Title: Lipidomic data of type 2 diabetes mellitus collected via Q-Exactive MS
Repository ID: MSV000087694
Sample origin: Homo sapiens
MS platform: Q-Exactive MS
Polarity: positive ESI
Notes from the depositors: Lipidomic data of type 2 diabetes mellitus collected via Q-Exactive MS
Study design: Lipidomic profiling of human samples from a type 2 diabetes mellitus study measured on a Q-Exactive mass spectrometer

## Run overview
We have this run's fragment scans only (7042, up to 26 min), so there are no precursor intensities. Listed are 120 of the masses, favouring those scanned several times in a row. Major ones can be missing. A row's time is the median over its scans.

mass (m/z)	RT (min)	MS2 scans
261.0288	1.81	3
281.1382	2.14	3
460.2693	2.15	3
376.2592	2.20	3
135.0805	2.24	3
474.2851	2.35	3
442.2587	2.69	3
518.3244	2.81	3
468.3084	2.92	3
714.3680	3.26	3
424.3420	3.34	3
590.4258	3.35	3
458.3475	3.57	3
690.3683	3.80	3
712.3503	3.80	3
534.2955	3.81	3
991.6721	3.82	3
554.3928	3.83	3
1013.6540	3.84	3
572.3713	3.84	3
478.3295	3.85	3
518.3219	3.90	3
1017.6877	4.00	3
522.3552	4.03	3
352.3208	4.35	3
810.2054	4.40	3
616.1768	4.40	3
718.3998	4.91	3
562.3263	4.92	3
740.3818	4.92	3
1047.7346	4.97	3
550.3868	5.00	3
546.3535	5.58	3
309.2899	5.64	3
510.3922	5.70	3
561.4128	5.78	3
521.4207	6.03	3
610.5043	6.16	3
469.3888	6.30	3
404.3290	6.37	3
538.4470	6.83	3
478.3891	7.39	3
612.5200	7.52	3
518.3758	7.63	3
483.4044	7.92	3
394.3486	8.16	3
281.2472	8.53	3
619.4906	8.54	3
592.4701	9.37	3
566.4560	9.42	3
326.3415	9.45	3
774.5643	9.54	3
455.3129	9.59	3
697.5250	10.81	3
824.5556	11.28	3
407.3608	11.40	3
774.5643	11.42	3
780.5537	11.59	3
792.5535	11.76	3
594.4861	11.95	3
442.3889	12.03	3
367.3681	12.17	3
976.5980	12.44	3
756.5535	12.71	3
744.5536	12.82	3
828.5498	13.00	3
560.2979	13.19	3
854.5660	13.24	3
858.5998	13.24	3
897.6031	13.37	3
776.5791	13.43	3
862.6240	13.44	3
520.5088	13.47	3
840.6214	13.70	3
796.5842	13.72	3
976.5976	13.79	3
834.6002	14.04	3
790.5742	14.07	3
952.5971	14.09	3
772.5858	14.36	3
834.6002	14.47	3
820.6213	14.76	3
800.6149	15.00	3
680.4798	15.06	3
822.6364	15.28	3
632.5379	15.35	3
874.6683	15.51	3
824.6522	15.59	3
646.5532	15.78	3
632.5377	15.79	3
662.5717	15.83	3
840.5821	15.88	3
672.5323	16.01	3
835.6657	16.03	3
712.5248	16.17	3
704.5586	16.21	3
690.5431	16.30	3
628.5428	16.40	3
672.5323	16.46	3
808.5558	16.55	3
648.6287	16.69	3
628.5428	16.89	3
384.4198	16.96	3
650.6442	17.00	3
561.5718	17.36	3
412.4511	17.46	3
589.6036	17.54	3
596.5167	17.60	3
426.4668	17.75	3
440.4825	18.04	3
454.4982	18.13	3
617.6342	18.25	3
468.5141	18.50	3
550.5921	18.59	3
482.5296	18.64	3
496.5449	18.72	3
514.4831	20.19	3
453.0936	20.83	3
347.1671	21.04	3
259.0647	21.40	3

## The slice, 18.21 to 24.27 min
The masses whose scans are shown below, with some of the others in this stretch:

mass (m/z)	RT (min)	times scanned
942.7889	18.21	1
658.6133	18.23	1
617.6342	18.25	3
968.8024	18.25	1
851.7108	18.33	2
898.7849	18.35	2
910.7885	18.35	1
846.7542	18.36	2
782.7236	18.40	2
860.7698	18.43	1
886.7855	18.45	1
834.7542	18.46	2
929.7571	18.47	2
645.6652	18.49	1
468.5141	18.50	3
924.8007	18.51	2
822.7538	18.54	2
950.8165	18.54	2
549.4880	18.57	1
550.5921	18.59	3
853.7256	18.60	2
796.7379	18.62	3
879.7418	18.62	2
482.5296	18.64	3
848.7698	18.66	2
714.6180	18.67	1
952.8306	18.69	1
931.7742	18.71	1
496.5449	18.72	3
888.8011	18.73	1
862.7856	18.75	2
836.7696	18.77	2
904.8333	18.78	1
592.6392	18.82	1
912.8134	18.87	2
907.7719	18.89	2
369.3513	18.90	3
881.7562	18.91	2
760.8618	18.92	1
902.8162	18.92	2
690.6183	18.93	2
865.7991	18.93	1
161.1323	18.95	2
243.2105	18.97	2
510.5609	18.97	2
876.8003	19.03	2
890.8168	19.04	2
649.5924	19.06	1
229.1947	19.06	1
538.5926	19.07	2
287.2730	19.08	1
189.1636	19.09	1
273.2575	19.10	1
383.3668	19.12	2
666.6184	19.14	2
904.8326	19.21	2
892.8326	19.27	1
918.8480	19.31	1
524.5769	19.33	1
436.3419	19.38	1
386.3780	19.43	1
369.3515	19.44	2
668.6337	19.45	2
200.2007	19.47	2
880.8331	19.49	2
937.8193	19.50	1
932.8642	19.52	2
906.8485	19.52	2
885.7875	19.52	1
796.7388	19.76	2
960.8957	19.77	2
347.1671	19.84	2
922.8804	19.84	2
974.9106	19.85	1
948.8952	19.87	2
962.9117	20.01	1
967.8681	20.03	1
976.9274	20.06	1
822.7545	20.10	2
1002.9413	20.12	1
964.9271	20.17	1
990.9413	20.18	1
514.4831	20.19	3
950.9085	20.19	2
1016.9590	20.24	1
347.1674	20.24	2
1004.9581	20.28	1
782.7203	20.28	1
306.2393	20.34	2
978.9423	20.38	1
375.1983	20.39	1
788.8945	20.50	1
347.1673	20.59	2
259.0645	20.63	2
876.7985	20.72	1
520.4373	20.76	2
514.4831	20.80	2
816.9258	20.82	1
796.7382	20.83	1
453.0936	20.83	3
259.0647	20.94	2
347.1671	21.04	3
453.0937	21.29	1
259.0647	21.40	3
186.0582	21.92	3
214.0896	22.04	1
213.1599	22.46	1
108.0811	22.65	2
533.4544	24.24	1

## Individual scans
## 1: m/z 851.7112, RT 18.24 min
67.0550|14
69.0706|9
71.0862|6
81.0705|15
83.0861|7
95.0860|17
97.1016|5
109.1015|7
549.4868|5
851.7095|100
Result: Ion C53H96NaO6+, likely [M+Na]+ of C53H96O6; structure open. Confidence 0.92. Class: Glycerolipids.
Annotated peaks:
67.0550: C5H7+
69.0706: C5H9+
71.0862: C5H11+
81.0705: C6H9+
83.0861: C6H11+
95.0860: C7H11+
97.1016: C7H13+
109.1015: C8H13+
549.4868: C33H66NaO4+
851.7095: precursor

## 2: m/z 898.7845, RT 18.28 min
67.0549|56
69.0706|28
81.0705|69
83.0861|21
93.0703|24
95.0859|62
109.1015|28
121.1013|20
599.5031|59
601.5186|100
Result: Lipid: TG 54:5 (C57H100O6, [M+NH4]+).
Annotated peaks:
67.0549: C5H7+
69.0706: C5H9+
81.0705: C6H9+
83.0861: C6H11+
93.0703: C7H9+
95.0859: C7H11+
109.1015: C8H13+
121.1013: C9H13+

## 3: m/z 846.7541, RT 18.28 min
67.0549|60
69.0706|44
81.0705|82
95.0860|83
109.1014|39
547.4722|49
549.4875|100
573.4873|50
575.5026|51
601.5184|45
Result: Elutes with scan 1, and together they fit one molecule, C53H96O6, as [M+Na]+ there and [M+NH4]+ here. [M+NH4]+ of TG 50:3, C53H96O6 (rule-based lipid annotation).
Annotated peaks:
67.0549: C5H7+
69.0706: C5H9+
81.0705: C6H9+
95.0860: C7H11+
109.1014: C8H13+
547.4722: C35H63O4+

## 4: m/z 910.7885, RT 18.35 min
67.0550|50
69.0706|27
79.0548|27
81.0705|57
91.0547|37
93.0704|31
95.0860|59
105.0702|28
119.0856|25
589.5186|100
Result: Level 3: TG 55:6 | C58H100O6 | [M+NH4]+.
Annotated peaks:
67.0550: C5H7+
69.0706: C5H9+
79.0548: C6H7+
81.0705: C6H9+
91.0547: C7H7+
93.0704: C7H9+
95.0860: C7H11+
105.0702: C8H9+
119.0856: C9H11+

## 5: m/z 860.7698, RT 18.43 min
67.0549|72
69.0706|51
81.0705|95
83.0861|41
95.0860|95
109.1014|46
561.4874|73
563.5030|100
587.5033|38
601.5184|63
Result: Lipid: TG 51:3 (C54H98O6, [M+NH4]+).
Annotated peaks:
67.0549: C5H7+
69.0706: C5H9+
81.0705: C6H9+
83.0861: C6H11+
95.0860: C7H11+
109.1014: C8H13+
587.5033: C38H67O4+

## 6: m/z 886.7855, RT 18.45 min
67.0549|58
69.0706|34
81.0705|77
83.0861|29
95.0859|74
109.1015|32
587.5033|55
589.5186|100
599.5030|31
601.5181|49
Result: [M+NH4]+ of TG 53:4, C56H100O6 (rule-based lipid annotation).
Annotated peaks:
67.0549: C5H7+
69.0706: C5H9+
81.0705: C6H9+
83.0861: C6H11+
95.0859: C7H11+
109.1015: C8H13+
587.5033: C38H67O4+

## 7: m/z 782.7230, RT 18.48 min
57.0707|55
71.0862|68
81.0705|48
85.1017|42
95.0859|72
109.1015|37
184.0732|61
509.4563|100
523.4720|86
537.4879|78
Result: Formula only (level 4): ion C48H96NO6+; adduct uncertain.
Annotated peaks:
57.0707: C4H9+
71.0862: C5H11+
81.0705: C6H9+
85.1017: C6H13+
95.0859: C7H11+
109.1015: C8H13+
523.4720: C33H63O4+
537.4879: C34H65O4+

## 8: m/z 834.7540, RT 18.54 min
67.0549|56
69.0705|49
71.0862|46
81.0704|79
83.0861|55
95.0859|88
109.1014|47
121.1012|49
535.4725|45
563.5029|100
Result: Level 3: TG 49:2 | C52H96O6 | [M+NH4]+.
Annotated peaks:
67.0549: C5H7+
69.0705: C5H9+
71.0862: C5H11+
81.0704: C6H9+
83.0861: C6H11+
95.0859: C7H11+
109.1014: C8H13+
121.1012: C9H13+
535.4725: C34H63O4+

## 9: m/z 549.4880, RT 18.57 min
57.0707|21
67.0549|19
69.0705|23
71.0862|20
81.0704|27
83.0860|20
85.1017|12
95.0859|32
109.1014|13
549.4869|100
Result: Ion formula C35H65O4+; adduct and structure open. Confidence 1.00. Class: Glycerolipids.
Annotated peaks:
57.0707: C4H9+
67.0549: C5H7+
69.0705: C5H9+
71.0862: C5H11+
81.0704: C6H9+
83.0860: C6H11+
85.1017: C6H13+
95.0859: C7H11+
109.1014: C8H13+
549.4869: precursor

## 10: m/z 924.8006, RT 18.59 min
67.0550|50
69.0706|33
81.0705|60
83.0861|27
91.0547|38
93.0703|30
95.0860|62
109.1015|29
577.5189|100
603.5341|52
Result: triacylglycerol; TG 56:6; C59H102O6; [M+NH4]+.
Annotated peaks:
67.0550: C5H7+
69.0706: C5H9+
81.0705: C6H9+
83.0861: C6H11+
91.0547: C7H7+
93.0703: C7H9+
95.0860: C7H11+
109.1015: C8H13+

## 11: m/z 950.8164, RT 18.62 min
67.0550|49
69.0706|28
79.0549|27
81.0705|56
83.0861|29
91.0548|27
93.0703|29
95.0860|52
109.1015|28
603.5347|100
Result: [M+NH4]+ of TG 58:7, C61H104O6 (rule-based lipid annotation).
Annotated peaks:
67.0550: C5H7+
69.0706: C5H9+
79.0549: C6H7+
81.0705: C6H9+
83.0861: C6H11+
91.0548: C7H7+
93.0703: C7H9+
95.0860: C7H11+
109.1015: C8H13+
603.5347: C39H71O4+

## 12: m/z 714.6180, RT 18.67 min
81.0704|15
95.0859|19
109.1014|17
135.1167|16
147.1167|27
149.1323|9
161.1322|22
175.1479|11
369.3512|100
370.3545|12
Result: Level 3: CE 22:6 | C49H76O2 | [M+NH4]+.
Annotated peaks:
81.0704: C6H9+
95.0859: C7H11+
109.1014: C8H13+
135.1167: C10H15+
147.1167: C11H15+
149.1323: C11H17+
161.1322: C12H17+
175.1479: C13H19+

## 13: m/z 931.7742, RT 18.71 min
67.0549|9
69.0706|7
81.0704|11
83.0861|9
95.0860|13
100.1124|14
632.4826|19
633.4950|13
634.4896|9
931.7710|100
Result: Ion formula C59H104NaO6+; adduct and structure open. Confidence 0.95. Class: Glycerolipids. Another ion of the same compound would help confirm this.
Annotated peaks:
67.0549: C5H7+
69.0706: C5H9+
81.0704: C6H9+
83.0861: C6H11+
95.0860: C7H11+
931.7710: precursor

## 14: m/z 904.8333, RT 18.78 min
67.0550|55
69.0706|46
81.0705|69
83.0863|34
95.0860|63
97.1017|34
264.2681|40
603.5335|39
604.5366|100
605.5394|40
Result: Ion formula C57H110NO6+; adduct and structure open. Confidence 0.99. Class: Glycerolipids.
Annotated peaks:
67.0550: C5H7+
69.0706: C5H9+
81.0705: C6H9+
83.0863: C6H11+
95.0860: C7H11+
97.1017: C7H13+

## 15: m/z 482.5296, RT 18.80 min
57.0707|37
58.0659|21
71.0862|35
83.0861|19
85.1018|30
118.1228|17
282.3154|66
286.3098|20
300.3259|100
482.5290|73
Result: Ion formula C32H68NO+; adduct and structure open. Confidence 0.94.
Annotated peaks:
57.0707: C4H9+
58.0659: C3H8N+
71.0862: C5H11+
83.0861: C6H11+
85.1018: C6H13+
118.1228: C6H16NO+
282.3154: C19H40N+
482.5290: precursor

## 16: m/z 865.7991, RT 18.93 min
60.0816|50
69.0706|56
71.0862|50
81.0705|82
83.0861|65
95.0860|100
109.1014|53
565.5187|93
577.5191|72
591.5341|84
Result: Best ion formula, uncertain: C53H105N2O6+. Another ion of the same compound would help confirm this. Confidence 0.78.
Annotated peaks:
60.0816: C3H10N+
69.0706: C5H9+
71.0862: C5H11+
81.0705: C6H9+
83.0861: C6H11+
95.0860: C7H11+
109.1014: C8H13+
577.5191: C37H69O4+
591.5341: C33H71N2O6+

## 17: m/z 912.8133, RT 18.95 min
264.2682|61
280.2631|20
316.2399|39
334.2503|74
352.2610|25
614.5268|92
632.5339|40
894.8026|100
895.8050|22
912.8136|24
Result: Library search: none. No confident formula.

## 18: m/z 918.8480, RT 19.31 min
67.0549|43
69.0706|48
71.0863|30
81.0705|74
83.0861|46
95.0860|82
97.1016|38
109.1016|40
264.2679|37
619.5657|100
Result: Ion formula C58H112NO6+; adduct and structure open. Confidence 1.00. Class: Glycerolipids.
Annotated peaks:
67.0549: C5H7+
69.0706: C5H9+
71.0863: C5H11+
81.0705: C6H9+
83.0861: C6H11+
95.0860: C7H11+
97.1016: C7H13+
109.1016: C8H13+

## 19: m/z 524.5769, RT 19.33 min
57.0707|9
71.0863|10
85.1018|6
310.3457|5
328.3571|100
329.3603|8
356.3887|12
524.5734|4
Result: Ion formula C35H74NO+; adduct and structure open.

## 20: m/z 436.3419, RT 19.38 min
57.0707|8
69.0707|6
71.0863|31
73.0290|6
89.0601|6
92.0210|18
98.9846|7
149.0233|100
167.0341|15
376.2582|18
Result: Ion C26H46NO4+, likely [M+NH4]+ of C26H42O4; structure open. Confidence 0.88. Class: Benzene and substituted derivatives.
Structure candidates for C26H42O4 [M+NH4]+, most likely first:
Dinonyl phthalate, CCCCCCCCCOC(=O)c1ccccc1C(=O)OCCCCCCCCC 11%
Octyl decyl phthalate, CCCCCCCCCCOC(=O)c1ccccc1C(=O)OCCCCCCCC 5%
1-O-heptyl 2-O-undecyl benzene-1,2-dicarboxylate, CCCCCCCCCCCOC(=O)c1ccccc1C(=O)OCCCCCCC 4%
bis(2-ethylheptyl) benzene-1,2-dicarboxylate, CCCCCC(CC)COC(=O)c1ccccc1C(=O)OCC(CC)CCCCC 3%
none of these 77%
Annotated peaks:
57.0707: C4H9+
69.0707: C5H9+
71.0863: C5H11+
73.0290: C3H5O2+
149.0233: C8H5O3+
167.0341: C8H7O4+

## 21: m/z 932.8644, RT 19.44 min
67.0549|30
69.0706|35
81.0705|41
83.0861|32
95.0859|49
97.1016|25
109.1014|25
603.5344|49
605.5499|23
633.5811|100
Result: Lipid: TG 56:2 (C59H110O6, [M+NH4]+).
Annotated peaks:
67.0549: C5H7+
69.0706: C5H9+
81.0705: C6H9+
83.0861: C6H11+
95.0859: C7H11+
97.1016: C7H13+
109.1014: C8H13+

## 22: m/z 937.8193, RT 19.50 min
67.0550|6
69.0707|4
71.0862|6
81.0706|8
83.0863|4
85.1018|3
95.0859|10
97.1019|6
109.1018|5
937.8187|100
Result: Comes out with scan 21, and the two masses fit one molecule, C59H110O6, as [M+NH4]+ there and [M+Na]+ here. That would make the ion C59H110NaO6+.
Annotated peaks:
67.0550: C5H7+
69.0707: C5H9+
71.0862: C5H11+
81.0706: C6H9+
83.0863: C6H11+
85.1018: C6H13+
95.0859: C7H11+
97.1019: C7H13+
109.1018: C8H13+
937.8187: precursor

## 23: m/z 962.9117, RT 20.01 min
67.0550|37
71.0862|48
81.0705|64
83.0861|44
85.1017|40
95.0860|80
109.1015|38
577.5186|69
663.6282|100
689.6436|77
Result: triacylglycerol; TG 58:1; C61H116O6; [M+NH4]+.
Annotated peaks:
67.0550: C5H7+
71.0862: C5H11+
81.0705: C6H9+
83.0861: C6H11+
85.1017: C6H13+
95.0860: C7H11+
109.1015: C8H13+

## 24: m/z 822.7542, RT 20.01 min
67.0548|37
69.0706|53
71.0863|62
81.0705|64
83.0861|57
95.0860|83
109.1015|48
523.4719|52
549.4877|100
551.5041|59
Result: Ion formula C51H100NO6+; adduct and structure open. Confidence 1.00. Class: Glycerolipids.
Annotated peaks:
67.0548: C5H7+
69.0706: C5H9+
71.0863: C5H11+
81.0705: C6H9+
83.0861: C6H11+
95.0860: C7H11+
109.1015: C8H13+
549.4877: C35H65O4+
551.5041: C35H67O4+

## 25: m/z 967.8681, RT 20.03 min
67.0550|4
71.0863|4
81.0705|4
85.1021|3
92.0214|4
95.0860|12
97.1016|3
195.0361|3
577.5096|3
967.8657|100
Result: Elutes with scan 23, and together they fit one molecule, C61H116O6, as [M+NH4]+ there and [M+Na]+ here. That would make the ion C61H116NaO6+.
Annotated peaks:
67.0550: C5H7+
71.0863: C5H11+
81.0705: C6H9+
85.1021: C6H13+
95.0860: C7H11+
97.1016: C7H13+
967.8657: precursor

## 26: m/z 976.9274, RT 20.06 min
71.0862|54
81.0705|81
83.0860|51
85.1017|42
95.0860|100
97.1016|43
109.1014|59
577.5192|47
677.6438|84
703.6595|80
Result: [M+NH4]+ of TG 59:1, C62H118O6 (rule-based lipid annotation). Sum composition; the individual chains are not resolved.
Annotated peaks:
71.0862: C5H11+
81.0705: C6H9+
83.0860: C6H11+
85.1017: C6H13+
95.0860: C7H11+
97.1016: C7H13+
109.1014: C8H13+
577.5192: C37H69O4+

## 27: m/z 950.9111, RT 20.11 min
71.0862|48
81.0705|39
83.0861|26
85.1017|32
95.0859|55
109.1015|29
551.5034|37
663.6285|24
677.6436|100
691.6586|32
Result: [M+NH4]+ of TG 57:0, C60H116O6 (rule-based lipid annotation).
Annotated peaks:
71.0862: C5H11+
81.0705: C6H9+
83.0861: C6H11+
85.1017: C6H13+
95.0859: C7H11+
109.1015: C8H13+
551.5034: C35H67O4+
663.6285: C43H83O4+

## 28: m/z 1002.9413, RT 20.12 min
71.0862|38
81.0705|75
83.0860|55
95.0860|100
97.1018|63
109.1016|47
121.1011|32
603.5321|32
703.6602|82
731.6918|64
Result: Ion C64H124NO6+, likely [M+NH4]+ of C64H120O6; structure open. Confidence 0.91.
Annotated peaks:
71.0862: C5H11+
81.0705: C6H9+
83.0860: C6H11+
95.0860: C7H11+
97.1018: C7H13+
109.1016: C8H13+
121.1011: C9H13+
703.6602: C46H87O4+
731.6918: C48H91O4+

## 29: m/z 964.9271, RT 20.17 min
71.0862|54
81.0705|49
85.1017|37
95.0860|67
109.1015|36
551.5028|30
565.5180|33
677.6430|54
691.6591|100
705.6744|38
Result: Lipid: TG 58:0 (C61H118O6, [M+NH4]+).
Annotated peaks:
71.0862: C5H11+
81.0705: C6H9+
85.1017: C6H13+
95.0860: C7H11+
109.1015: C8H13+

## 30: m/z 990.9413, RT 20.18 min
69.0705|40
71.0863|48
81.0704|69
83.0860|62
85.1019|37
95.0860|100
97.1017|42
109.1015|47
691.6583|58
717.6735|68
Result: [M+NH4]+ of TG 60:1, C63H120O6 (rule-based lipid annotation).
Annotated peaks:
69.0705: C5H9+
71.0863: C5H11+
81.0704: C6H9+
83.0860: C6H11+
85.1019: C6H13+
95.0860: C7H11+
97.1017: C7H13+
109.1015: C8H13+

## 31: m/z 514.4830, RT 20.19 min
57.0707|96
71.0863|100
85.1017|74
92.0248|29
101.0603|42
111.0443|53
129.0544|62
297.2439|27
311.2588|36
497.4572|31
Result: Ion C31H64NO4+, likely [M+NH4]+ of C31H60O4; structure open. Confidence 0.98. Class: Fatty Acyls.
Structure candidates for C31H60O4 [M+NH4]+, most likely first:
1-O-dodecyl 6-O-tridecyl hexanedioate, CCCCCCCCCCCCCOC(=O)CCCCC(=O)OCCCCCCCCCCCC 11%
CC(C)CCCCCCCCCCOC(=O)CCCCC(=O)OCCCCCCCCCC(C)C (in silico) 4%
none of these 85%
Annotated peaks:
57.0707: C4H9+
71.0863: C5H11+
85.1017: C6H13+
101.0603: C5H9O2+
111.0443: C6H7O2+
129.0544: C6H9O3+
497.4572: C31H61O4+

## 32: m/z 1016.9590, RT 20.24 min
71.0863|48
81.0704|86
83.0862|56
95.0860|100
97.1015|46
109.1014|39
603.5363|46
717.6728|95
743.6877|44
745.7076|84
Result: Best ion formula, uncertain: C65H126NO6+.
Annotated peaks:
71.0863: C5H11+
81.0704: C6H9+
83.0862: C6H11+
95.0860: C7H11+
97.1015: C7H13+
109.1014: C8H13+
603.5363: C39H71O4+
745.7076: C49H93O4+

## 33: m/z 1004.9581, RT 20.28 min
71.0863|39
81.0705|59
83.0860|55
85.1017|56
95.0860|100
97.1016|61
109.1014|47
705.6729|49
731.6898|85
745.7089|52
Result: Best ion formula, uncertain: C64H126NO6+.
Annotated peaks:
71.0863: C5H11+
81.0705: C6H9+
83.0860: C6H11+
85.1017: C6H13+
95.0860: C7H11+
97.1016: C7H13+
109.1014: C8H13+
745.7089: C49H93O4+

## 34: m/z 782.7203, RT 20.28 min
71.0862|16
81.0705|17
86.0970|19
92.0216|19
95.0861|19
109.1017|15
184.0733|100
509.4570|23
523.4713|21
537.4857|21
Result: Formula only (level 4): ion C48H96NO6+; adduct uncertain.
Annotated peaks:
71.0862: C5H11+
81.0705: C6H9+
86.0970: C5H12N+
95.0861: C7H11+
109.1017: C8H13+
509.4570: C32H61O4+

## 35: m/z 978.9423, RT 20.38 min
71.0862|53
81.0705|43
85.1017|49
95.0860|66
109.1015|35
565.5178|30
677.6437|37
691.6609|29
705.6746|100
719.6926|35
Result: [M+NH4]+ of TG 59:0, C62H120O6 (rule-based lipid annotation). Only the total of carbons and double bonds is known.
Annotated peaks:
71.0862: C5H11+
81.0705: C6H9+
85.1017: C6H13+
95.0860: C7H11+
109.1015: C8H13+
691.6609: C45H87O4+
719.6926: C47H91O4+

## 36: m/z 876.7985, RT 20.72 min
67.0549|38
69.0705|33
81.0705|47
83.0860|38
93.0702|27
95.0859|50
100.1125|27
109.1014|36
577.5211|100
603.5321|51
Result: Ion formula C55H106NO6+; adduct and structure open. Confidence 1.00. Class: Glycerolipids.
Annotated peaks:
67.0549: C5H7+
69.0705: C5H9+
81.0705: C6H9+
83.0860: C6H11+
93.0702: C7H9+
95.0859: C7H11+
109.1014: C8H13+
577.5211: C37H69O4+

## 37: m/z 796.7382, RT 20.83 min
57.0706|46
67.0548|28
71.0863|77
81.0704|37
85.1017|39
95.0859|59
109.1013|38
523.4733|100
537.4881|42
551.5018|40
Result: Ion formula C49H98NO6+; adduct and structure open. Confidence 1.00. Class: Glycerolipids.
Annotated peaks:
57.0706: C4H9+
67.0548: C5H7+
71.0863: C5H11+
81.0704: C6H9+
85.1017: C6H13+
95.0859: C7H11+
109.1013: C8H13+
523.4733: C33H63O4+
537.4881: C34H65O4+

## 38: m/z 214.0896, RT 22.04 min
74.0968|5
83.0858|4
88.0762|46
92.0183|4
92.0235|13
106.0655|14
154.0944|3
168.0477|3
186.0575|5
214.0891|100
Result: Ion formula C10H16NO2S+; adduct and structure open. Confidence 0.99.
Annotated peaks:
74.0968: C4H12N+
83.0858: C6H11+
88.0762: C4H10NO+
106.0655: C7H8N+
168.0477: C8H10NOS+
214.0891: precursor

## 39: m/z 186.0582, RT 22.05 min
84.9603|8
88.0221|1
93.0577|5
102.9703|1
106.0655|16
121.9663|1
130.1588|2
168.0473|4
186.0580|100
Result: Ion formula C8H12NO2S+; adduct and structure open. May be an in-source fragment. Confidence 0.95.
Annotated peaks:
88.0221: C3H6NS+
93.0577: C6H7N+•
106.0655: C7H8N+
186.0580: precursor

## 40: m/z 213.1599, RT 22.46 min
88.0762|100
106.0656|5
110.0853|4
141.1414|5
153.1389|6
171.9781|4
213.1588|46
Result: Ion C11H21N2O2+, likely [M+H]+ of C11H20N2O2; structure open. Confidence 0.97. Class: Oxazinanes.
Structure candidates for C11H20N2O2 [M+H]+, most likely first:
N-cyclohexylmorpholine-4-carboxamide, O=C(NC1CCCCC1)N1CCOCC1 28%
none of these 72%
Annotated peaks:
88.0762: C4H10NO+
106.0656: C7H8N+
153.1389: C9H17N2+
213.1588: precursor

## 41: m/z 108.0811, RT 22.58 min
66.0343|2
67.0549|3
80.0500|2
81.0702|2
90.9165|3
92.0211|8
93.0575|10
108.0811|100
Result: Ion formula C7H10N+; adduct and structure open. Confidence 0.92.
Annotated peaks:
66.0343: C4H4N+
67.0549: C5H7+
80.0500: C5H6N+
81.0702: C6H9+
93.0575: C6H7N+•
108.0811: precursor

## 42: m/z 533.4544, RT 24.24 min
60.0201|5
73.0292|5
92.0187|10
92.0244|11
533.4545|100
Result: Ion C32H62NaO4+, likely [M+Na]+ of C32H62O4; structure open. Confidence 0.92. Class: Fatty Acyls. Another ion of the same compound would help confirm this.
Annotated peaks:
73.0292: C3H5O2+
533.4545: precursor

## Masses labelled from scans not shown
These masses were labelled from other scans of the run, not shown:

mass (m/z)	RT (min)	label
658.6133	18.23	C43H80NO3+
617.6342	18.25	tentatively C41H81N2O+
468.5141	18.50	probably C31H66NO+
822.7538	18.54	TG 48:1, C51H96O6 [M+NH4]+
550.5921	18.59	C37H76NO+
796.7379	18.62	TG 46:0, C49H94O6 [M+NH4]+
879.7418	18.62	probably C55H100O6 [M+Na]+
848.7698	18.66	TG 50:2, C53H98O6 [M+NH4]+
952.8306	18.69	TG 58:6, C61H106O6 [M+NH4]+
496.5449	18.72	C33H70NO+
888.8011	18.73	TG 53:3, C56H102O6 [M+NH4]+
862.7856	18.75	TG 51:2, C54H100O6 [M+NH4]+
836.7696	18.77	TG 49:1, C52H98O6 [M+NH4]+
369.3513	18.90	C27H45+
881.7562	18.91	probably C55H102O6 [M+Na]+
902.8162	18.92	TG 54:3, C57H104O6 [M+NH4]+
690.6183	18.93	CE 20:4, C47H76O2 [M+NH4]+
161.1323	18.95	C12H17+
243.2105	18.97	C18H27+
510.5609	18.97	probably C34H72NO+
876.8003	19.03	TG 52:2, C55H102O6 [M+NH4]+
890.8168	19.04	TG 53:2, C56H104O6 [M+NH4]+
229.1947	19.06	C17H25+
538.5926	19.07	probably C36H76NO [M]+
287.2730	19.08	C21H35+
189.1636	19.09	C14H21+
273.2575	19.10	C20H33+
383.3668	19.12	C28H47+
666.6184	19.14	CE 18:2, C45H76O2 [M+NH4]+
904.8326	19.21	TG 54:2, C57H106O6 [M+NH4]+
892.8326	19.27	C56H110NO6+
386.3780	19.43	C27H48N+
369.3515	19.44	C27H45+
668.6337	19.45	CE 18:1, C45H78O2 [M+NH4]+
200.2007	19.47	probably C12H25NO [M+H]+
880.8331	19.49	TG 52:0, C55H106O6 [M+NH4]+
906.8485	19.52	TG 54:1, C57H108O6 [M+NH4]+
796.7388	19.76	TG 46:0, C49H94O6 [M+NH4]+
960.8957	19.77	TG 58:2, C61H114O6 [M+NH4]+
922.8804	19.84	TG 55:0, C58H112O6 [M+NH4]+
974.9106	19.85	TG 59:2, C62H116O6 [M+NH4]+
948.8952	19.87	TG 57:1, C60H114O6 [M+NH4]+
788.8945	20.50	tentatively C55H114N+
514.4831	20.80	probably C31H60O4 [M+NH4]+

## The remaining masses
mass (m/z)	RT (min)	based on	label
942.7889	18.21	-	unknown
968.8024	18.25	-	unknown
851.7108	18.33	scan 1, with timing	probably [M+Na]+ of the molecule that gives 846.7542 (TG 50:3)
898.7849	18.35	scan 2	TG 54:5, C57H100O6 [M+NH4]+
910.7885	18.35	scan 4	TG 55:6, C58H100O6 [M+NH4]+
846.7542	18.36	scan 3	TG 50:3, C53H96O6 [M+NH4]+
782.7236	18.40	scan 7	C48H96NO6+
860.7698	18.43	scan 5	TG 51:3, C54H98O6 [M+NH4]+
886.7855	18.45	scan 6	TG 53:4, C56H100O6 [M+NH4]+
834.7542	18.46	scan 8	TG 49:2, C52H96O6 [M+NH4]+
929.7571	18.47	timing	probably [M+Na]+ of the molecule that gives 924.8007 (TG 56:6)
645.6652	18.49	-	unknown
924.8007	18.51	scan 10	TG 56:6, C59H102O6 [M+NH4]+
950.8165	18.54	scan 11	TG 58:7, C61H104O6 [M+NH4]+
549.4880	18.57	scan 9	C35H65O4+
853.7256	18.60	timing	probably [M+Na]+ of the molecule that gives 848.7698 (TG 50:2)
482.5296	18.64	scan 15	C32H68NO+
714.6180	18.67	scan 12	CE 22:6, C49H76O2 [M+NH4]+
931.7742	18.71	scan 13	probably C59H104NaO6+
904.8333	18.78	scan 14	C57H110NO6+
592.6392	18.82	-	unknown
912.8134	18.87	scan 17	unknown
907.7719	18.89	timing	probably [M+Na]+ of the molecule that gives 902.8162 (TG 54:3)
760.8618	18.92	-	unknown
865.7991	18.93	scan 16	tentatively C53H105N2O6+
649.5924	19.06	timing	probably [M+H]+ of the molecule that gives 666.6184 (CE 18:2)
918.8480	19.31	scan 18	C58H112NO6+
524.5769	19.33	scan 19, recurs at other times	probably C35H74NO+ (perhaps background, or a peak's tail)
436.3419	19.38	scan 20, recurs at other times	probably C26H42O4 [M+NH4]+ (perhaps background, or a peak's tail)
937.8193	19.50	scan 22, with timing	probably [M+Na]+ of the molecule that gives 932.8642 (TG 56:2)
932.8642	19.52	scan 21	TG 56:2, C59H110O6 [M+NH4]+
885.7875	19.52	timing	probably [M+Na]+ of the molecule that gives 880.8331 (TG 52:0)
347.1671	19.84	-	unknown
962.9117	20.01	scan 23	TG 58:1, C61H116O6 [M+NH4]+
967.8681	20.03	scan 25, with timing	probably [M+Na]+ of the molecule that gives 962.9117 (TG 58:1)
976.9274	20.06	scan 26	TG 59:1, C62H118O6 [M+NH4]+
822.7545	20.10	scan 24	C51H100NO6+
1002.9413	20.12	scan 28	probably C64H120O6 [M+NH4]+
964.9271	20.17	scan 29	TG 58:0, C61H118O6 [M+NH4]+
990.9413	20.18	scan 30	TG 60:1, C63H120O6 [M+NH4]+
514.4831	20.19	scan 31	probably C31H60O4 [M+NH4]+
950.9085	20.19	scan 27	TG 57:0, C60H116O6 [M+NH4]+
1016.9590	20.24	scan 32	tentatively C65H126NO6+
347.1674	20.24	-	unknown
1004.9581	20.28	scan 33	tentatively C64H126NO6+
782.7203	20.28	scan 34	C48H96NO6+
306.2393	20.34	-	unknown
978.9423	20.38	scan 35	TG 59:0, C62H120O6 [M+NH4]+
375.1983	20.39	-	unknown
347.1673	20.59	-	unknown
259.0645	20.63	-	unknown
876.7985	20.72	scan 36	C55H106NO6+
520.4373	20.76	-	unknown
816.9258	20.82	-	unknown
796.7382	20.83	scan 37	C49H98NO6+
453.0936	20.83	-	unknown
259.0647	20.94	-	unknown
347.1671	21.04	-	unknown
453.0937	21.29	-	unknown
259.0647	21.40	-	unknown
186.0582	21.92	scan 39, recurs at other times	probably C8H12NO2S+ (perhaps background, or a peak's tail)
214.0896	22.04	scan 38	C10H16NO2S+
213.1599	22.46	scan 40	probably C11H20N2O2 [M+H]+
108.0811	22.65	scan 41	C7H10N+
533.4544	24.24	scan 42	probably C32H62O4 [M+Na]+

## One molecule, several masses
- At 18.36 min, 2 masses probably come from one molecule, TG 50:3 (C53H96O6): 846.7542 [M+NH4]+ and 851.7108 [M+Na]+.
- At 18.51 min, 2 masses probably come from one molecule, TG 56:6 (C59H102O6): 924.8007 [M+NH4]+ and 929.7571 [M+Na]+.
- At 18.66 min, 2 masses probably come from one molecule, TG 50:2 (C53H98O6): 848.7698 [M+NH4]+ and 853.7256 [M+Na]+.
- At 18.92 min, 2 masses probably come from one molecule, TG 54:3 (C57H104O6): 902.8162 [M+NH4]+ and 907.7719 [M+Na]+.
- At 19.14 min, 2 masses probably come from one molecule, CE 18:2 (C45H76O2): 666.6184 [M+NH4]+ and 649.5924 [M+H]+.
- At 19.49 min, 2 masses probably come from one molecule, TG 52:0 (C55H106O6): 880.8331 [M+NH4]+ and 885.7875 [M+Na]+.
- At 19.52 min, 2 masses probably come from one molecule, TG 56:2 (C59H110O6): 932.8642 [M+NH4]+ and 937.8193 [M+Na]+.
- At 20.01 min, 2 masses probably come from one molecule, TG 58:1 (C61H116O6): 962.9117 [M+NH4]+ and 967.8681 [M+Na]+.